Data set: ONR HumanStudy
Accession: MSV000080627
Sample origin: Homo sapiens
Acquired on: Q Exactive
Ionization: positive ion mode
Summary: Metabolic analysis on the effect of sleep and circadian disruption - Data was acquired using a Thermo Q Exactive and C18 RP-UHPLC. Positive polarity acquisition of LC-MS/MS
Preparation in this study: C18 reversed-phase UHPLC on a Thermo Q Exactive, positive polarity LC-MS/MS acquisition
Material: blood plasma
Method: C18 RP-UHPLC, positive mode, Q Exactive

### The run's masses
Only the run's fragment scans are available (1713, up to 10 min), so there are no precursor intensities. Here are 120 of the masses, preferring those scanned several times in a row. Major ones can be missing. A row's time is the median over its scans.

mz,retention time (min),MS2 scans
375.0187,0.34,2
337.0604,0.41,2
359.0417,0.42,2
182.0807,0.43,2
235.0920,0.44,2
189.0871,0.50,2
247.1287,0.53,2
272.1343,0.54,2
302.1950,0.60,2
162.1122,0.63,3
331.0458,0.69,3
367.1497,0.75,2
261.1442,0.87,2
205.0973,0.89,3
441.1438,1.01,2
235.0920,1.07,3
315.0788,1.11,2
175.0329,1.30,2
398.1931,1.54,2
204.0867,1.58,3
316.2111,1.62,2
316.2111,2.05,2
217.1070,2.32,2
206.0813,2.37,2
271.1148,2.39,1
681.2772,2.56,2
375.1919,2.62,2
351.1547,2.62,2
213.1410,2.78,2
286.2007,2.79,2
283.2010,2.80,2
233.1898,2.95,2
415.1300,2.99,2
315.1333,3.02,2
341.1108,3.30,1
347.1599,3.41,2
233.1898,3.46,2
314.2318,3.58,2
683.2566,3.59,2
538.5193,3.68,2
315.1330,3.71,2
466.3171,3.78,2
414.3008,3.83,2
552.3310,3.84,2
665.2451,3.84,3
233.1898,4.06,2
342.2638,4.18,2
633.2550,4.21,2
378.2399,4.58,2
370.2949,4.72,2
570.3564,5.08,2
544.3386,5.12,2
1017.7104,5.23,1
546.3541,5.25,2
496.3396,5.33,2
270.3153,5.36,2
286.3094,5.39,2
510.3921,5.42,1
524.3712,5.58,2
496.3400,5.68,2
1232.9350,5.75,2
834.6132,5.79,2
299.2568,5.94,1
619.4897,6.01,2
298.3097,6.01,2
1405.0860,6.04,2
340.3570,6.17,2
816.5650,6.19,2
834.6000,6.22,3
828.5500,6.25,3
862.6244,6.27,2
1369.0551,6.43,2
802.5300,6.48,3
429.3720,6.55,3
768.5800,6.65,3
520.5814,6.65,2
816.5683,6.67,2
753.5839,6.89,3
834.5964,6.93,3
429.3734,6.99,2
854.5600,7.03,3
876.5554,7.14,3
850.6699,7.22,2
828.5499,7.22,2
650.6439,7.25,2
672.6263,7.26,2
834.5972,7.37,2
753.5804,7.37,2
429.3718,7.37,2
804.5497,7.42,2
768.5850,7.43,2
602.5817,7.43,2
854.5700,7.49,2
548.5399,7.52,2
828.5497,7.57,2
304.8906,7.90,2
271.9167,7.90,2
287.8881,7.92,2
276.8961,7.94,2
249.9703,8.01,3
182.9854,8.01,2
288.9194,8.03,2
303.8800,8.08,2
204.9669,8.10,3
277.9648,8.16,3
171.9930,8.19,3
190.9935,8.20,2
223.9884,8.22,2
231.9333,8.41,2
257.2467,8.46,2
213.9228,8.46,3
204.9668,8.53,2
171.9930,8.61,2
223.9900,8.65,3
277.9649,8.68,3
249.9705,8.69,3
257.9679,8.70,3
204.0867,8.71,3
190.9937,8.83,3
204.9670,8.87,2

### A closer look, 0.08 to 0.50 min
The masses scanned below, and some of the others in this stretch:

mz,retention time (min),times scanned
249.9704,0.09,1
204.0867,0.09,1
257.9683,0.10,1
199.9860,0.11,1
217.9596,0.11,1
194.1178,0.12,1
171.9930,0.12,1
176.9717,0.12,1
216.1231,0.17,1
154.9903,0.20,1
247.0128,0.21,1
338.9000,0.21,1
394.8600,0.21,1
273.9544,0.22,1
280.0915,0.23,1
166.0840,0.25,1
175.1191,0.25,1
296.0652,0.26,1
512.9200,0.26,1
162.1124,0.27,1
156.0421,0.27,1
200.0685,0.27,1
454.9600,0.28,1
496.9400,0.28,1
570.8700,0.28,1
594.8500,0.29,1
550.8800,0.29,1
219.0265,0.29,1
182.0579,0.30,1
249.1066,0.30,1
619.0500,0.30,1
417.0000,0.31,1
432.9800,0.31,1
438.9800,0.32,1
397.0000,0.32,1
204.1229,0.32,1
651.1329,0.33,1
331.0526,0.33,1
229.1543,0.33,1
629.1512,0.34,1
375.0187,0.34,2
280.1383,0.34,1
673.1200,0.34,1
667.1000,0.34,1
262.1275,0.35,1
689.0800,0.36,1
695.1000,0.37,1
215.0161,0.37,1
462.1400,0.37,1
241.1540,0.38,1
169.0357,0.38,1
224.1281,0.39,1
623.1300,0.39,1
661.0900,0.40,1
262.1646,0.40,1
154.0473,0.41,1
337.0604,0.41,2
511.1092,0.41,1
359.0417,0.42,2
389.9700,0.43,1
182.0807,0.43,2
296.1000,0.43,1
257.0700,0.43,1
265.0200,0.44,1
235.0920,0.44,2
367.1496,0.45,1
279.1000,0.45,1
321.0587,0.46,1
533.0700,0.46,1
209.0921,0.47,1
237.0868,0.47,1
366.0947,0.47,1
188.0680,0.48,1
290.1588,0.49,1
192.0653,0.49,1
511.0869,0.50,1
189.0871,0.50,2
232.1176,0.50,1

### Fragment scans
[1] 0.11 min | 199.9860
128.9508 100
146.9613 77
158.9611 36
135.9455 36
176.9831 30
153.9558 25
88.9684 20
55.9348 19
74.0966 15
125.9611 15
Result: Reads as inorganic or metal-containing ion. (p = 0.80)

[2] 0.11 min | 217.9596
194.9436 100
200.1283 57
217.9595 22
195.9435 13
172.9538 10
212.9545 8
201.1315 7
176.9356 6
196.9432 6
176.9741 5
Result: Reads as inorganic or metal-containing ion. (p = 0.80)

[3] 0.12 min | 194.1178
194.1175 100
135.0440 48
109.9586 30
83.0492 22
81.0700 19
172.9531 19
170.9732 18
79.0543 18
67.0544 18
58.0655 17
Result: Best ion formula, uncertain: C11H16NO2+. (p = 0.90).
Assigned peaks: 194.1175: C11H16NO2+ (precursor); 135.0440: C8H7O2+ (loss of C3H9N); 83.0492: C5H7O+; 81.0700: C6H9+; 79.0543: C6H7+; 67.0544: C5H7+; 58.0655: C3H8N+

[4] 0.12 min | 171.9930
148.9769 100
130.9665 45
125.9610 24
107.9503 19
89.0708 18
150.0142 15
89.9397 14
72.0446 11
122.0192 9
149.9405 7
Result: Reads as inorganic or metal-containing ion. (p = 0.80)

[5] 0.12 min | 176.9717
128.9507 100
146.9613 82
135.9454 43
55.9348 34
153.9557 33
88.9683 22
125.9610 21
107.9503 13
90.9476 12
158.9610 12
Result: Reads as inorganic or metal-containing ion. (p = 0.80)

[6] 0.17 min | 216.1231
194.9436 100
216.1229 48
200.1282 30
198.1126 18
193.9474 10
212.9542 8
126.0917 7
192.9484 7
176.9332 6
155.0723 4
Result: Best ion formula, uncertain: C10H18NO4+. This scan alone may not settle the call. Some main peaks are unassigned, so the spectrum may be mixed.

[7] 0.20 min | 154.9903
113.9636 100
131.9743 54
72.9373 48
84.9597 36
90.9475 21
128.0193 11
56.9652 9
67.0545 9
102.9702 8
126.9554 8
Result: Reads as inorganic or metal-containing ion. (p = 0.80)

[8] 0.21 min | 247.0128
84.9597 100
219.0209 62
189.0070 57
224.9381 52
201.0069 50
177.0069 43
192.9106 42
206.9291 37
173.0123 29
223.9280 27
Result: Losses from the precursor: CH2O2 to 201.0069, C2H2O3 to 173.0123, C6H10O5 to 84.9597.

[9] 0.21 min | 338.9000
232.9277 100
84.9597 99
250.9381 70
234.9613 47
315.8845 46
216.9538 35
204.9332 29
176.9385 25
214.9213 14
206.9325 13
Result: Reads as inorganic or metal-containing ion. (p = 0.80)

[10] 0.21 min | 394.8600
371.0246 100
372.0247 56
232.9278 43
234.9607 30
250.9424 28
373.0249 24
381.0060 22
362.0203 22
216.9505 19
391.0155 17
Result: Reads as inorganic or metal-containing ion. This scan alone may not settle the call. (p = 0.77)

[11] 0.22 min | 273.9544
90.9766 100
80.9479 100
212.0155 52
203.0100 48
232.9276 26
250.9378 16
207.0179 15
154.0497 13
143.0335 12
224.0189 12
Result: Reads as inorganic or metal-containing ion. This scan alone may not settle the call. (p = 0.78)

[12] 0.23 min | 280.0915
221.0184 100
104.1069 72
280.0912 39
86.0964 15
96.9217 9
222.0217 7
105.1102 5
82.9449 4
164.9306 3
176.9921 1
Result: Glycero-3-phosphocholine, C[N+](C)(C)CCOP(=O)([O-])OCC(O)CO; C8H20NO6P, [M+Na]+. No standard was run. (p = 0.97).
Candidates for C8H20NO6P [M+Na]+, with the chance of each: 97% Glycero-3-phosphocholine, C[N+](C)(C)CCOP(=O)([O-])OCC(O)CO; 3% something else
Assigned peaks: 280.0912: C8H20NNaO6P+ (precursor); 221.0184: C5H11NaO6P+ (loss of C3H9N); 104.1069: C5H14NO+ choline; 86.0964: C5H12N+

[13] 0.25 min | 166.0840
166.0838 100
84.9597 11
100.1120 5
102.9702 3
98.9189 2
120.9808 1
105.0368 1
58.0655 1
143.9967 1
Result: Small ions: 58.0655 C3H8N+.

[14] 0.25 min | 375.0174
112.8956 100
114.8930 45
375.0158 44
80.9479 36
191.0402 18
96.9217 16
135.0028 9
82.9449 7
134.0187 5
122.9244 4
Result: Reads as inorganic or metal-containing ion. (p = 0.80)

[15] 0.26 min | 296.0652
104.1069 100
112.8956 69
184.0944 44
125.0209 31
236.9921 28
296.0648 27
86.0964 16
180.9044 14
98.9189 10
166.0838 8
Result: Comes out with scan 12, and together they fit one molecule, C8H20NO6P, as [M+Na]+ there and [M+K]+ here. That would make the ion C8H20KNO6P+.

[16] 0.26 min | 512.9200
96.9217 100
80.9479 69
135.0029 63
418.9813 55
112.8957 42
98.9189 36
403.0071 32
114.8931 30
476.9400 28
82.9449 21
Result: Reads as inorganic or metal-containing ion. (p = 0.80)

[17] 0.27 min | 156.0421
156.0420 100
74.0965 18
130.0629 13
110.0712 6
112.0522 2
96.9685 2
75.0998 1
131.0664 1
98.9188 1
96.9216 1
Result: Losses from the precursor: CO2 to 112.0522.

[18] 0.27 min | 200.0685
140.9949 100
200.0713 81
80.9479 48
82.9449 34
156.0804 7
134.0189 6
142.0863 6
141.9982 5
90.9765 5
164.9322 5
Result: Losses from the precursor: C3H9N to 140.9949. Small ions: 156.0804 C11H10N+.

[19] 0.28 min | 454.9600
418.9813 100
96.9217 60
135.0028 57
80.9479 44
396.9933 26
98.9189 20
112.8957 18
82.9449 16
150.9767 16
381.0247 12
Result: Reads as inorganic or metal-containing ion. (p = 0.80)

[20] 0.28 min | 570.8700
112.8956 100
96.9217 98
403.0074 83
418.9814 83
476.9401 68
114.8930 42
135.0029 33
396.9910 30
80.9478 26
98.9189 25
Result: Reads as inorganic or metal-containing ion. (p = 0.80)

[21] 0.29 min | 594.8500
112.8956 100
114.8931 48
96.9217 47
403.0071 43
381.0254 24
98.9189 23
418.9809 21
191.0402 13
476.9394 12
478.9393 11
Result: Reads as inorganic or metal-containing ion. This scan alone may not settle the call. (p = 0.78)

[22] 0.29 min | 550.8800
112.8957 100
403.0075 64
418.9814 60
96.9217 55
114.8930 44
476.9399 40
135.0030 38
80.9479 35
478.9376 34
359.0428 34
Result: Reads as inorganic or metal-containing ion. (p = 0.80)

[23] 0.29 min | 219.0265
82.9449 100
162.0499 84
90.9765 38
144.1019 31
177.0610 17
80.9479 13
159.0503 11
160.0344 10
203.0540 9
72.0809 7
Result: Unassigned.

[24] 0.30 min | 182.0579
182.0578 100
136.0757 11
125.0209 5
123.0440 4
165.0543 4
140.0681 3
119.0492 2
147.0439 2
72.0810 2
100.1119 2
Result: Small ions: 72.0810 C4H10N+.

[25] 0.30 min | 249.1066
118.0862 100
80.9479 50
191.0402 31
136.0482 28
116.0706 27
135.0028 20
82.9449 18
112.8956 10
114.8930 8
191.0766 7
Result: Best ion formula, uncertain: C8H14N6NaO2+. (p = 0.53).
Assigned peaks: 191.0402: C5H6N5NaO2+•; 136.0482: C4H7N3NaO+; 118.0862: C5H12NO2+; 116.0706: C5H10NO2+

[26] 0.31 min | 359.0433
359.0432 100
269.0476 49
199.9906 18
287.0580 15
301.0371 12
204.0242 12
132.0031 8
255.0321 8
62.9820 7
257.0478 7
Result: Candidate ion formulas, none certain: C15H11N4O5S+ 0.12.

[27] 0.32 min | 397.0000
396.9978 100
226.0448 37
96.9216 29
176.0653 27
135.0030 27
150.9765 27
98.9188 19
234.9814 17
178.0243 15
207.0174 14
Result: Reads as inorganic or metal-containing ion. This scan alone may not settle the call. (p = 0.73)

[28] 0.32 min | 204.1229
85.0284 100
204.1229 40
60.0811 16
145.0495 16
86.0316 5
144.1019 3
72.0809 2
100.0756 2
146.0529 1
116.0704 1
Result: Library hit: Acetylcarnitine; C9H18NO4; [M]+; CC(=O)OC(CC(=O)O)C[N+](C)(C)C.
Assigned peaks: 204.1229: C9H18NO4+ (precursor); 145.0495: C6H9O4+ (loss of C3H9N); 144.1019: C7H14NO2+ (loss of C2H4O2); 85.0284: C4H5O2+ acylcarnitine marker; 60.0811: C3H10N+ protonated trimethylamine

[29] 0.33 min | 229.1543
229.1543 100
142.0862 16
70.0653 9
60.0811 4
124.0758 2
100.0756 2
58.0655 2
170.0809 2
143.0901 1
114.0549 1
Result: Likely Tmap, CC(C(=O)N1CCCC1C(=O)[O-])[N+](C)(C)C (C11H21N2O3, [M]+). (p = 0.71). Class: Carboxylic acids and derivatives.
Candidates for C11H20N2O3 [M]+, with the chance of each: 71% Tmap, CC(C(=O)N1CCCC1C(=O)[O-])[N+](C)(C)C; 29% something else
Assigned peaks: 229.1543: C11H21N2O3+ (precursor); 170.0809: C8H12NO3+ (loss of C3H9N); 142.0862: C7H12NO2+ (loss of C4H9NO); 124.0758: C7H10NO+; 114.0549: C5H8NO2+; 100.0756: C5H10NO+; 70.0653: C4H8N+ pyrrolinium (proline/pyrrolidine immonium); 60.0811: C3H10N+ protonated trimethylamine; 58.0655: C3H8N+

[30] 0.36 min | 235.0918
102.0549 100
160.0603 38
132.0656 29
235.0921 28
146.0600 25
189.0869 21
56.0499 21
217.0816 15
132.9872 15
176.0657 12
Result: Tentatively Ethylenediaminetriacetic acid, O=C(O)CNCCN(CC(=O)O)CC(=O)O (C8H14N2O6, [M+H]+). (p = 0.70). Class: Carboxylic acids and derivatives.
Candidates for C8H14N2O6 [M+H]+, with the chance of each: 70% Ethylenediaminetriacetic acid, O=C(O)CNCCN(CC(=O)O)CC(=O)O; 30% something else
Assigned peaks: 235.0921: C8H15N2O6+ (precursor); 217.0816: C8H13N2O5+ (loss of H2O); 189.0869: C7H13N2O4+ (loss of CH2O2); 160.0603: C6H10NO4+ (loss of C2H5NO2); 132.9872: C2HN2O5+; 132.0656: C5H10NO3+; 102.0549: C4H8NO2+; 56.0499: C3H6N+

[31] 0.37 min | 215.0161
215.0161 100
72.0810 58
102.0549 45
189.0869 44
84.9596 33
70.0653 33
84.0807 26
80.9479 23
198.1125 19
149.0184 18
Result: Not annotated.

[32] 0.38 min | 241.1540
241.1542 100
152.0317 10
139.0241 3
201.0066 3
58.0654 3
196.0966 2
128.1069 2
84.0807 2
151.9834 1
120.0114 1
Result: Best ion formula, uncertain: C12H21N2O3+. Another ion of the same compound would help confirm this.

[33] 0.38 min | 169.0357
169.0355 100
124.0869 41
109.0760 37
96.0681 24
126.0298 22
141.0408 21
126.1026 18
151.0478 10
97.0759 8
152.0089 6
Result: Composition C5H5N4O3+; not identified further.

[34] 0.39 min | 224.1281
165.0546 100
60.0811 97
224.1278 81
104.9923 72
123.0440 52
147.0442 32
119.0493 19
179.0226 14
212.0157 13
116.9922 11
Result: Composition C12H18NO3+; not identified further. (p = 0.94).
Assigned peaks: 224.1278: C12H18NO3+ (precursor); 165.0546: C9H9O3+ (loss of C3H9N); 147.0442: C9H7O2+; 123.0440: C7H7O2+; 119.0493: C8H7O+; 60.0811: C3H10N+

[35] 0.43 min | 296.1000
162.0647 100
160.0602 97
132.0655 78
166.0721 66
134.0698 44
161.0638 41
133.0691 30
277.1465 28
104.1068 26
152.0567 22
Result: Small ions: 132.0655 C5H10NO3+, 104.1068 C5H14NO+. Possible markers: 104.1068 (choline).

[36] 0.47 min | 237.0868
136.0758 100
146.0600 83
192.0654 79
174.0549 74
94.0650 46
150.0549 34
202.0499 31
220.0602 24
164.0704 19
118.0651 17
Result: Formylkynurenine, C11H12N2O4, [M+H]+, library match (level 2). SMILES NC(CC(=O)c1ccccc1NC=O)C(=O)O.
Assigned peaks: 220.0602: C11H10NO4+ (loss of NH3); 202.0499: C11H8NO3+ (loss of H2O + NH3); 192.0654: C10H10NO3+ (loss of CH3NO); 174.0549: C10H8NO2+ (loss of CH5NO2); 164.0704: C9H10NO2+ (loss of C2H3NO2); 150.0549: C8H8NO2+ (loss of C3H5NO2); 146.0600: C9H8NO+ (loss of C2H5NO3); 136.0758: C8H10NO+; 118.0651: C8H8N+; 94.0650: C6H8N+

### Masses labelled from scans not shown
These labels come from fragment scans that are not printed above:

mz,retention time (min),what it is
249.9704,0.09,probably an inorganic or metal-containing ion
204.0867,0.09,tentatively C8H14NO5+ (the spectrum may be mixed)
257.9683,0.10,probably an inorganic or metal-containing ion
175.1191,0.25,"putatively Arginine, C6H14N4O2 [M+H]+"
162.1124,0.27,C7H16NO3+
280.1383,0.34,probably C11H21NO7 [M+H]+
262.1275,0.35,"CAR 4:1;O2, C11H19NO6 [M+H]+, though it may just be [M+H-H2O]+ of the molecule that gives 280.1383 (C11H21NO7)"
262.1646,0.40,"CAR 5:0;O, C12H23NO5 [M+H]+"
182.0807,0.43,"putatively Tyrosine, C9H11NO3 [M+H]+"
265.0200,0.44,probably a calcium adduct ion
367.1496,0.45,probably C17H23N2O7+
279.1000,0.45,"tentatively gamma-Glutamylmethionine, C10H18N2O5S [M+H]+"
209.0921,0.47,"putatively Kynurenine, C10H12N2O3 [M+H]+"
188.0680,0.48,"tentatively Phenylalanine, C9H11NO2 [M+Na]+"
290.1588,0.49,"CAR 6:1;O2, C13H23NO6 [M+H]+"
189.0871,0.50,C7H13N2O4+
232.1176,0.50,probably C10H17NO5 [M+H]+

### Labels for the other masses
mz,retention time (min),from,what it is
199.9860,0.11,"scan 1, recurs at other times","probably an inorganic or metal-containing ion (perhaps background, or a peak's tail)"
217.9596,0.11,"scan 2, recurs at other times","probably an inorganic or metal-containing ion (perhaps background, or a peak's tail)"
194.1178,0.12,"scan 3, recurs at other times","tentatively C11H16NO2+ (perhaps background, or a peak's tail)"
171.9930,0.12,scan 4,probably an inorganic or metal-containing ion
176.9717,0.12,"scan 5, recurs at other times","probably an inorganic or metal-containing ion (perhaps background, or a peak's tail)"
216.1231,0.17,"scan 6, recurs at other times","tentatively C10H18NO4+ (the spectrum may be mixed) (perhaps background, or a peak's tail)"
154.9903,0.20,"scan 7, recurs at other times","probably an inorganic or metal-containing ion (perhaps background, or a peak's tail)"
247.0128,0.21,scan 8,no label
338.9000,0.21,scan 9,probably an inorganic or metal-containing ion
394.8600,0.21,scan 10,probably an inorganic or metal-containing ion
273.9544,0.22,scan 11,probably an inorganic or metal-containing ion
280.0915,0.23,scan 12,"Glycero-3-phosphocholine, C8H20NO6P [M+Na]+"
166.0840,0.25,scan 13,no label
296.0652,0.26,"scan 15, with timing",probably [M+K]+ of the molecule that gives 280.0915 (Glycero-3-phosphocholine)
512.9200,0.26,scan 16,probably an inorganic or metal-containing ion
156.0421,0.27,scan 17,no label
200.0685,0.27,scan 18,no label
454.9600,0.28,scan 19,probably an inorganic or metal-containing ion
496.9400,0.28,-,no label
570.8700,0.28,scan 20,probably an inorganic or metal-containing ion
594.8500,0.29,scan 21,probably an inorganic or metal-containing ion
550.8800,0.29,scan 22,probably an inorganic or metal-containing ion
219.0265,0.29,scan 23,no label
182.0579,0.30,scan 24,no label
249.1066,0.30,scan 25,tentatively C8H14N6NaO2+
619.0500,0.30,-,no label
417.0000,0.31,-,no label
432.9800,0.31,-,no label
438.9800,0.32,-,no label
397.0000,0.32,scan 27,probably an inorganic or metal-containing ion
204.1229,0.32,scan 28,"putatively Acetylcarnitine, C9H18NO4 [M]+"
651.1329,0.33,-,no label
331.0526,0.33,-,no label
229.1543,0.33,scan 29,"likely Tmap, C11H21N2O3 [M]+"
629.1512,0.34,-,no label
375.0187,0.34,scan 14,probably an inorganic or metal-containing ion
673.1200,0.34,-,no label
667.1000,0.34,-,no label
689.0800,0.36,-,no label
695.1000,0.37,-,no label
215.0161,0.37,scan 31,no label
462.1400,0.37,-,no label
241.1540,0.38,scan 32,tentatively C12H21N2O3+
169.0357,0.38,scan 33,probably C5H5N4O3+
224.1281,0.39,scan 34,C12H18NO3+
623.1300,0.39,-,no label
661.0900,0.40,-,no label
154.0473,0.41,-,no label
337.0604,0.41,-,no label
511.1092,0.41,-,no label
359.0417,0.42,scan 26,no label
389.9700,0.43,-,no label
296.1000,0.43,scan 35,no label
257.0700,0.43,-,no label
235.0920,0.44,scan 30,"tentatively Ethylenediaminetriacetic acid, C8H14N2O6 [M+H]+"
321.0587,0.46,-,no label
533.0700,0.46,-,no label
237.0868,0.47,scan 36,"putatively Formylkynurenine, C11H12N2O4 [M+H]+"
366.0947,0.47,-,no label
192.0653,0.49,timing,probably [M+H-NH3]+ of the molecule that gives 209.0921 (putatively Kynurenine)
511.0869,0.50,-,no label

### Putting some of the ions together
- At 0.23 min, 2 masses probably come from one molecule, Glycero-3-phosphocholine (C8H20NO6P): 280.0915 [M+Na]+ and 296.0652 [M+K]+.
- At 0.47 min, 2 masses probably come from one molecule, putatively Kynurenine (C10H12N2O3): 209.0921 [M+H]+ and 192.0653 [M+H-NH3]+.